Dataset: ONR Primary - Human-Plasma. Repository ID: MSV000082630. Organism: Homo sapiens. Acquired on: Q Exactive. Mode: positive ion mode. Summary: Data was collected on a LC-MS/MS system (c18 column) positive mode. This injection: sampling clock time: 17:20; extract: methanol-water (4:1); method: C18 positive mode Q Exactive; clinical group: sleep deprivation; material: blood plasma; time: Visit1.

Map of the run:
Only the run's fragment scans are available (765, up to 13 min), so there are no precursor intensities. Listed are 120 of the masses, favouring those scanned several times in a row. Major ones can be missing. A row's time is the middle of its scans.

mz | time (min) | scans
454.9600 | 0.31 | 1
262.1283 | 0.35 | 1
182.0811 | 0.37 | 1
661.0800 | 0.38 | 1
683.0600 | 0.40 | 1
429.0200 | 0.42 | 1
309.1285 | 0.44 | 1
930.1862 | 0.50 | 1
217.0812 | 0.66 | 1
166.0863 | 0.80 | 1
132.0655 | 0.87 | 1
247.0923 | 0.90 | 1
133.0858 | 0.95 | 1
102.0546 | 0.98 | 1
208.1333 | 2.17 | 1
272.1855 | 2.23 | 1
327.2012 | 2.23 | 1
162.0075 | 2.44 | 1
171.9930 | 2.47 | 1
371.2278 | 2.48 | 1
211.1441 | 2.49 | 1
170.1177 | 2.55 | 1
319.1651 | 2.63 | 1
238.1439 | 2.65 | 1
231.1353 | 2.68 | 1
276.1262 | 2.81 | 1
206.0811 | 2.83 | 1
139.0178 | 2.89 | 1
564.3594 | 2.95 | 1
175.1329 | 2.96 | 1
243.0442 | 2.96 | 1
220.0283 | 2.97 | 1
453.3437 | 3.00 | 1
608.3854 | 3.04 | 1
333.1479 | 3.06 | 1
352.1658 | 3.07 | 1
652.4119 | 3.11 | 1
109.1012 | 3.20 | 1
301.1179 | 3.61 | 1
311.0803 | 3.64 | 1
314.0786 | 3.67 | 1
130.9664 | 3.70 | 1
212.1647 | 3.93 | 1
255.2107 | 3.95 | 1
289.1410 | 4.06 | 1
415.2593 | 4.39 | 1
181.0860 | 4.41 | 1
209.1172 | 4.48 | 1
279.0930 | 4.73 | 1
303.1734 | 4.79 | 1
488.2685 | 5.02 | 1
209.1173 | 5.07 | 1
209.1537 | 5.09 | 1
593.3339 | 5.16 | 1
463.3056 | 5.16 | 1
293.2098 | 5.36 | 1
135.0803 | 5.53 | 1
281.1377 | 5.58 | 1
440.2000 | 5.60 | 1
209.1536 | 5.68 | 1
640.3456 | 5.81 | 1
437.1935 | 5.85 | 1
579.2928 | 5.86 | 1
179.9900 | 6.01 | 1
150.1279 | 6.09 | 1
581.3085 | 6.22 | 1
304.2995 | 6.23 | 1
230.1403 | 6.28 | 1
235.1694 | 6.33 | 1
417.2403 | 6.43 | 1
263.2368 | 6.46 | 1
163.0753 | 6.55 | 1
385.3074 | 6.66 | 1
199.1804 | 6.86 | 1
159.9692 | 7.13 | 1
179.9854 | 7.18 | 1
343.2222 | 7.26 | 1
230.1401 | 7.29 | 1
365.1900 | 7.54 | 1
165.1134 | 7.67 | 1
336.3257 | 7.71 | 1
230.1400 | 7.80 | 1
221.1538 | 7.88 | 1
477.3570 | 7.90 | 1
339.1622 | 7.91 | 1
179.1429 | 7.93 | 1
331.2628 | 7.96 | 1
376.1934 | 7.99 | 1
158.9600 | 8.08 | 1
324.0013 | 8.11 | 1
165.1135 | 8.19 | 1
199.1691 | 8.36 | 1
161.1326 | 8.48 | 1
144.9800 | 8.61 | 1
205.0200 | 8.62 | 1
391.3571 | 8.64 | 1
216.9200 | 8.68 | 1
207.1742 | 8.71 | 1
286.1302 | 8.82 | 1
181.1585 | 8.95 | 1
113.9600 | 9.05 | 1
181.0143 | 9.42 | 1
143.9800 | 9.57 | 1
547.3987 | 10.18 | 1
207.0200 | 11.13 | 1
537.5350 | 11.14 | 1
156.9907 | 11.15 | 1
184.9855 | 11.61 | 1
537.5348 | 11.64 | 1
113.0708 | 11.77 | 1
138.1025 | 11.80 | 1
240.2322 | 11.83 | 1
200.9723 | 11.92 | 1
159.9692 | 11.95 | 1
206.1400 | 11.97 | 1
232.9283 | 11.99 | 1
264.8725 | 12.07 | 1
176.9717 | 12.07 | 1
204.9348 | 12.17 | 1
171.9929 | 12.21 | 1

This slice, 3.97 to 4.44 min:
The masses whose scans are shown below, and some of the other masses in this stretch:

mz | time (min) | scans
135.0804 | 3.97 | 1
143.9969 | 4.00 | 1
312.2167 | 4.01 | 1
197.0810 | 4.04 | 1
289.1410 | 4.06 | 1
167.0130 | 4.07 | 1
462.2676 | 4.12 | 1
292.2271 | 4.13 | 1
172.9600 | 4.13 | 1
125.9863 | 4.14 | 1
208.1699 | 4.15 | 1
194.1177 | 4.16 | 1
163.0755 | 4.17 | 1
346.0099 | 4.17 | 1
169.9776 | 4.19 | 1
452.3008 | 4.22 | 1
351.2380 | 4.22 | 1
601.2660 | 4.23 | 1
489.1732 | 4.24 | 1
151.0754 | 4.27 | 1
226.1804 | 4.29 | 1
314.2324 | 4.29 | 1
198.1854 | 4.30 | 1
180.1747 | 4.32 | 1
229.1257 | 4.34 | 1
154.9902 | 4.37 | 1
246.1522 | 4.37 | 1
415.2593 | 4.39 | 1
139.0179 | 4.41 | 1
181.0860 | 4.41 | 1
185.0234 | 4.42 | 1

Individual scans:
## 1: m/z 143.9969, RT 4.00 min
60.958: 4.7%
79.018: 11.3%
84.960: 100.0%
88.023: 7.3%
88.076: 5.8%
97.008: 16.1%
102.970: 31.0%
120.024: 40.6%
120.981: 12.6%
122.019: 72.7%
Low-mass fragments fit 79.018 C5H3O+.

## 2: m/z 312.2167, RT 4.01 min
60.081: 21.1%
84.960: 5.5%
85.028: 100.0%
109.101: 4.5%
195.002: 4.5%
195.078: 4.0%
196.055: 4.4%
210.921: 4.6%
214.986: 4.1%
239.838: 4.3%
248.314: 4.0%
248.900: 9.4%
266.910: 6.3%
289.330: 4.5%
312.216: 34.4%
Ion formula probably C17H30NO4+. Confidence 0.63.
Peak assignments:
  312.216: C17H30NO4+ precursor
  109.101: C8H13+
  85.028: C4H5O2+
  60.081: C3H10N+

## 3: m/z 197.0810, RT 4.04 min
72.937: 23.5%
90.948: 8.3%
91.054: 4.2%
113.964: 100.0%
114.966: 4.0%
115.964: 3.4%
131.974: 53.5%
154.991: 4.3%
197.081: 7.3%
Ion formula probably C10H13O4+. This scan alone may not settle the call. Much of the strong signal is not assigned to this ion.

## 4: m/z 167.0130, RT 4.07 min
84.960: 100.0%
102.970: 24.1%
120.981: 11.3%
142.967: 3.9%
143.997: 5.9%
Likely inorganic or metal-containing ion. Confidence 0.80.

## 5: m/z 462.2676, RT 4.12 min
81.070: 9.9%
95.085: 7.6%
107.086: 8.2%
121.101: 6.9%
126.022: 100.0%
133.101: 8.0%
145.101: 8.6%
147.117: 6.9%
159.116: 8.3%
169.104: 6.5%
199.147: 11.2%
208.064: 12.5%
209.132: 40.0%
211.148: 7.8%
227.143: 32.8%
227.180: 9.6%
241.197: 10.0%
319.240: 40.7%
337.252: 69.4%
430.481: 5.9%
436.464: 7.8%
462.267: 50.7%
Ion formula probably C26H40NO4S+. Confidence 0.64.
Peak assignments:
  462.267: C26H40NO4S+ precursor
  337.252: C24H33O+ (loss of C2H7NO3S)
  227.180: C17H23+
  227.143: C16H19O+
  211.148: C16H19+
  209.132: C16H17+
  208.064: C7H14NO4S+
  199.147: C15H19+
  169.104: C10H17S+
  159.116: C12H15+
  147.117: C11H15+
  145.101: C11H13+
  133.101: C10H13+
  126.022: C2H8NO3S+
  121.101: C9H13+
  107.086: C8H11+
  95.085: C7H11+
  81.070: C6H9+

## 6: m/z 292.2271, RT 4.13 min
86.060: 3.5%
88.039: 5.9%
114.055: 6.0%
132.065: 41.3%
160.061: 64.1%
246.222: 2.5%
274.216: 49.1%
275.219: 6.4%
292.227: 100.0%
Ion formula probably C18H30NO2+.

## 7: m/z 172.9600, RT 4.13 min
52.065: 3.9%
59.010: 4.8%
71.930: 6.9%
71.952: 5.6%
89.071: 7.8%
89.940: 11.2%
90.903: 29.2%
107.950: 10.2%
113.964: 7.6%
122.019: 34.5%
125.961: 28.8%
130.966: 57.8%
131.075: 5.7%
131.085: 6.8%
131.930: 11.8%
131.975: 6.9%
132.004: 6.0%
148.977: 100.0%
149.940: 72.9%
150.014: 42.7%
Likely inorganic or metal-containing ion. Confidence 0.80.

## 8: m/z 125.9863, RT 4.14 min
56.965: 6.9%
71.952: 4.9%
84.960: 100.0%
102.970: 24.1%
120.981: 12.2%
Probably not a sample metabolite as such: calcium adduct ion, CaC3H4NO2+. Confidence 0.65.

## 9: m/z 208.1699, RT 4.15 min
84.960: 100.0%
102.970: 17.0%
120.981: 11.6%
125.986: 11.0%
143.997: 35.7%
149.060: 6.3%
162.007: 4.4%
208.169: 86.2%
Ion formula probably C13H22NO+. This scan alone may not settle the call. Much of the strong signal is not assigned to this ion.

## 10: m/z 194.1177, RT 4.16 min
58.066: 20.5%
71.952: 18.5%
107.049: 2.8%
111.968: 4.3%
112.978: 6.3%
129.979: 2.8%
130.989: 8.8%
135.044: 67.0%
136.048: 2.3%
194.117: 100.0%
C11H16NO2+; most likely C11H16NO2 as [M]+. No structure assigned. Confidence 0.81.
Candidates for C11H16NO2 [M]+, with the chance of each:
  0.48 (4-carboxyphenyl)methyl-trimethylazanium, C[N+](C)(C)Cc1ccc(C(=O)O)cc1
  0.03 (3-carboxyphenyl)methyl-trimethylazanium, C[N+](C)(C)Cc1cccc(C(=O)O)c1
  0.49 other
Peak assignments:
  194.117: C11H16NO2+ precursor
  135.044: C8H7O2+ (loss of C3H9N)
  107.049: C7H7O+ (loss of C4H9NO)
  58.066: C3H8N+ (loss of C8H8O2)

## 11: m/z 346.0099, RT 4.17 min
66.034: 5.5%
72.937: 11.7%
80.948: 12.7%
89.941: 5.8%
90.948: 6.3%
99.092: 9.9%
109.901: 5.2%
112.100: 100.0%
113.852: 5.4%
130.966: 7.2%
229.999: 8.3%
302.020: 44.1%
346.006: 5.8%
Losses from the precursor: CO2 to 302.020. Low-mass fragments fit 99.092 C5H11N2+.

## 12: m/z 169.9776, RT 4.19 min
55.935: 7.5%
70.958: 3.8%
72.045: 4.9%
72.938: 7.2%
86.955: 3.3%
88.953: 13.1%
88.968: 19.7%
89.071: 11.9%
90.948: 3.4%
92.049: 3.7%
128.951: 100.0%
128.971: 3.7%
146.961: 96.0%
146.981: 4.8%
Likely inorganic or metal-containing ion. Confidence 0.80.

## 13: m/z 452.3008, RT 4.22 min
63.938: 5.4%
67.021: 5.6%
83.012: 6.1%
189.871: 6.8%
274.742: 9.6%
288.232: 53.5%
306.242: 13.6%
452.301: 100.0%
Ion formula probably C25H42NO6+. Confidence 0.50.
Peak assignments:
  452.301: C25H42NO6+ precursor
  306.242: C19H32NO2+ (loss of C6H10O4)
  288.232: C19H30NO+ (loss of C6H12O5)
  83.012: C4H3O2+

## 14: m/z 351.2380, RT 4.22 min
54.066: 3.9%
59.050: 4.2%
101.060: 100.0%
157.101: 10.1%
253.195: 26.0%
Ranked ion formulas (unconfirmed): C17H35O7+, score 0.46. Low-mass fragments fit 101.060 C5H9O2+.

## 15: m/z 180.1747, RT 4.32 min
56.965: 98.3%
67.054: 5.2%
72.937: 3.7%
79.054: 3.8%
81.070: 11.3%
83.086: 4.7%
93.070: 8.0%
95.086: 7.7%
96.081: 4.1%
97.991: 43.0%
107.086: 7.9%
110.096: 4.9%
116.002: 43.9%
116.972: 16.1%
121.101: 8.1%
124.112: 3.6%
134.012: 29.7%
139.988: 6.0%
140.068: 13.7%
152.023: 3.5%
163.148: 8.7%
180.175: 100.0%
Ion formula C12H22N+; adduct and structure open. Possibly formed in the source. Much of the strong signal is not assigned to this ion.

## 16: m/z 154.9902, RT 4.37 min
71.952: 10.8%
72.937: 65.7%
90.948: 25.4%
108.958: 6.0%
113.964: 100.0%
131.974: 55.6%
Likely inorganic or metal-containing ion. Confidence 0.80.

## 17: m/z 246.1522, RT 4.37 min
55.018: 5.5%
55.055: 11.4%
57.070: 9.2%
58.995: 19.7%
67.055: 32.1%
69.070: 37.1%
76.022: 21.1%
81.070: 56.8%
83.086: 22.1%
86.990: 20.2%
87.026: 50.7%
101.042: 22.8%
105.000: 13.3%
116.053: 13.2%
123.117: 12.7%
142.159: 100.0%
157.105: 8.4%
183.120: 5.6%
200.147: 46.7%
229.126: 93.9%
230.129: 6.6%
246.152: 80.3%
[M+H]+ of C12H23NO2S, probably 2-octyl-1,3-thiazolidine-4-carboxylic acid, CCCCCCCCC1NC(C(=O)O)CS1. Confidence 0.70. Class: Carboxylic acids and derivatives.
Candidates for C12H23NO2S [M+H]+, with the chance of each:
  0.70 2-octyl-1,3-thiazolidine-4-carboxylic acid, CCCCCCCCC1NC(C(=O)O)CS1
  0.30 other
Peak assignments:
  246.152: C12H24NO2S+ precursor
  229.126: C12H21O2S+ (loss of NH3)
  200.147: C11H22NS+ (loss of CH2O2)
  183.120: C11H19S+ (loss of CH5NO2)
  157.105: C9H17S+ (loss of C3H7NO2)
  142.159: C9H20N+ (loss of C3H4O2S)
  123.117: C9H15+ (loss of C3H9NO2S)
  116.053: C5H10NS+ (loss of C7H14O2)
  105.000: C3H5O2S+ (loss of C9H19N)
  101.042: C5H9S+ (loss of C7H15NO2)
  87.026: C4H7S+ (loss of C8H17NO2)
  86.990: C3H3OS+ (loss of C9H21NO)
  83.086: C6H11+ (loss of C6H13NO2S)
  81.070: C6H9+ (loss of C6H15NO2S)
  76.022: C2H6NS+ (loss of C10H18O2)
  69.070: C5H9+ (loss of C7H15NO2S)
  67.055: C5H7+ (loss of C7H17NO2S)
  58.995: C2H3S+ (loss of C10H21NO2)
  57.070: C4H9+ (loss of C8H15NO2S)
  55.055: C4H7+ (loss of C8H17NO2S)
  55.018: C3H3O+ (loss of C9H21NOS)

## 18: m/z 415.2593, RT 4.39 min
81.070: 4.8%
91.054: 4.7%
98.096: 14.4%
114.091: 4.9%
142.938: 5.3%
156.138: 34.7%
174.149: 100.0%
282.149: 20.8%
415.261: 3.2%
Ion formula probably C24H35N2O4+. This scan alone may not settle the call. Confidence 0.69.
Peak assignments:
  415.261: C24H35N2O4+ precursor
  282.149: C18H20NO2+ (loss of C6H15NO2)
  174.149: C9H20NO2+
  156.138: C9H18NO+
  114.091: C6H12NO+
  98.096: C6H12N+
  91.054: C7H7+
  81.070: C6H9+

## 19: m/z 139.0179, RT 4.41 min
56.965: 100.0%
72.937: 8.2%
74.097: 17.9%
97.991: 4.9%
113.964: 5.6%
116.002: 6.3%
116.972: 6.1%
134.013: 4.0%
Likely inorganic or metal-containing ion. Confidence 0.80.

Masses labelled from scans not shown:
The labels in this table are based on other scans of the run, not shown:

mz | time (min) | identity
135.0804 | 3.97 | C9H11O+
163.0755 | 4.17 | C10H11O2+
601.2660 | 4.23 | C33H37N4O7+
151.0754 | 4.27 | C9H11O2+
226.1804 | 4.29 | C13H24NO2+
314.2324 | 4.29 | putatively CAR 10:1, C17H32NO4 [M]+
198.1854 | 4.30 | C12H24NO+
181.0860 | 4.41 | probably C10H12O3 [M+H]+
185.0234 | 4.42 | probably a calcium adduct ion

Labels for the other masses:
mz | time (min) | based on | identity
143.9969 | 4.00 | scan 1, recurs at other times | unknown (perhaps background, or a peak's tail)
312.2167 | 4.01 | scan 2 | tentatively C17H30NO4+
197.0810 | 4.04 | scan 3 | tentatively C10H13O4+ (the spectrum may be mixed)
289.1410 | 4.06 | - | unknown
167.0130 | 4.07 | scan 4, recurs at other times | probably an inorganic or metal-containing ion (perhaps background, or a peak's tail)
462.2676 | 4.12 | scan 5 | tentatively C26H40NO4S+
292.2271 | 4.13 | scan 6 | tentatively C18H30NO2+
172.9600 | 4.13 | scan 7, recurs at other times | probably an inorganic or metal-containing ion (perhaps background, or a peak's tail)
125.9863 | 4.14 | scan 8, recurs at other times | probably a calcium adduct ion (perhaps background, or a peak's tail)
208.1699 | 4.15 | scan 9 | tentatively C13H22NO+ (the spectrum may be mixed)
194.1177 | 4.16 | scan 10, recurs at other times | probably C11H16NO2 [M]+ (perhaps background, or a peak's tail)
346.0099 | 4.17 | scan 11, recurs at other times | unknown (perhaps background, or a peak's tail)
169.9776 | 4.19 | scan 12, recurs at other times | probably an inorganic or metal-containing ion (perhaps background, or a peak's tail)
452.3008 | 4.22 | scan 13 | tentatively C25H42NO6+
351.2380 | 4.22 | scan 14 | unknown
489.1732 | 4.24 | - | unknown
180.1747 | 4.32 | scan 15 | probably C12H22N+ (the spectrum may be mixed)
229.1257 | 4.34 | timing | probably [M+H-NH3]+ of the molecule that gives 246.1522 (likely 2-octyl-1,3-thiazolidine-4-carboxylic acid)
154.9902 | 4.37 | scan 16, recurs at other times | probably an inorganic or metal-containing ion (perhaps background, or a peak's tail)
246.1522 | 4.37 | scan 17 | likely 2-octyl-1,3-thiazolidine-4-carboxylic acid, C12H23NO2S [M+H]+
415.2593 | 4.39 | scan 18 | tentatively C24H35N2O4+
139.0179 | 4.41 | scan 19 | probably an inorganic or metal-containing ion

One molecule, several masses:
- At 4.37 min, 2 masses probably come from one molecule, likely 2-octyl-1,3-thiazolidine-4-carboxylic acid (C12H23NO2S): 246.1522 [M+H]+ and 229.1257 [M+H-NH3]+.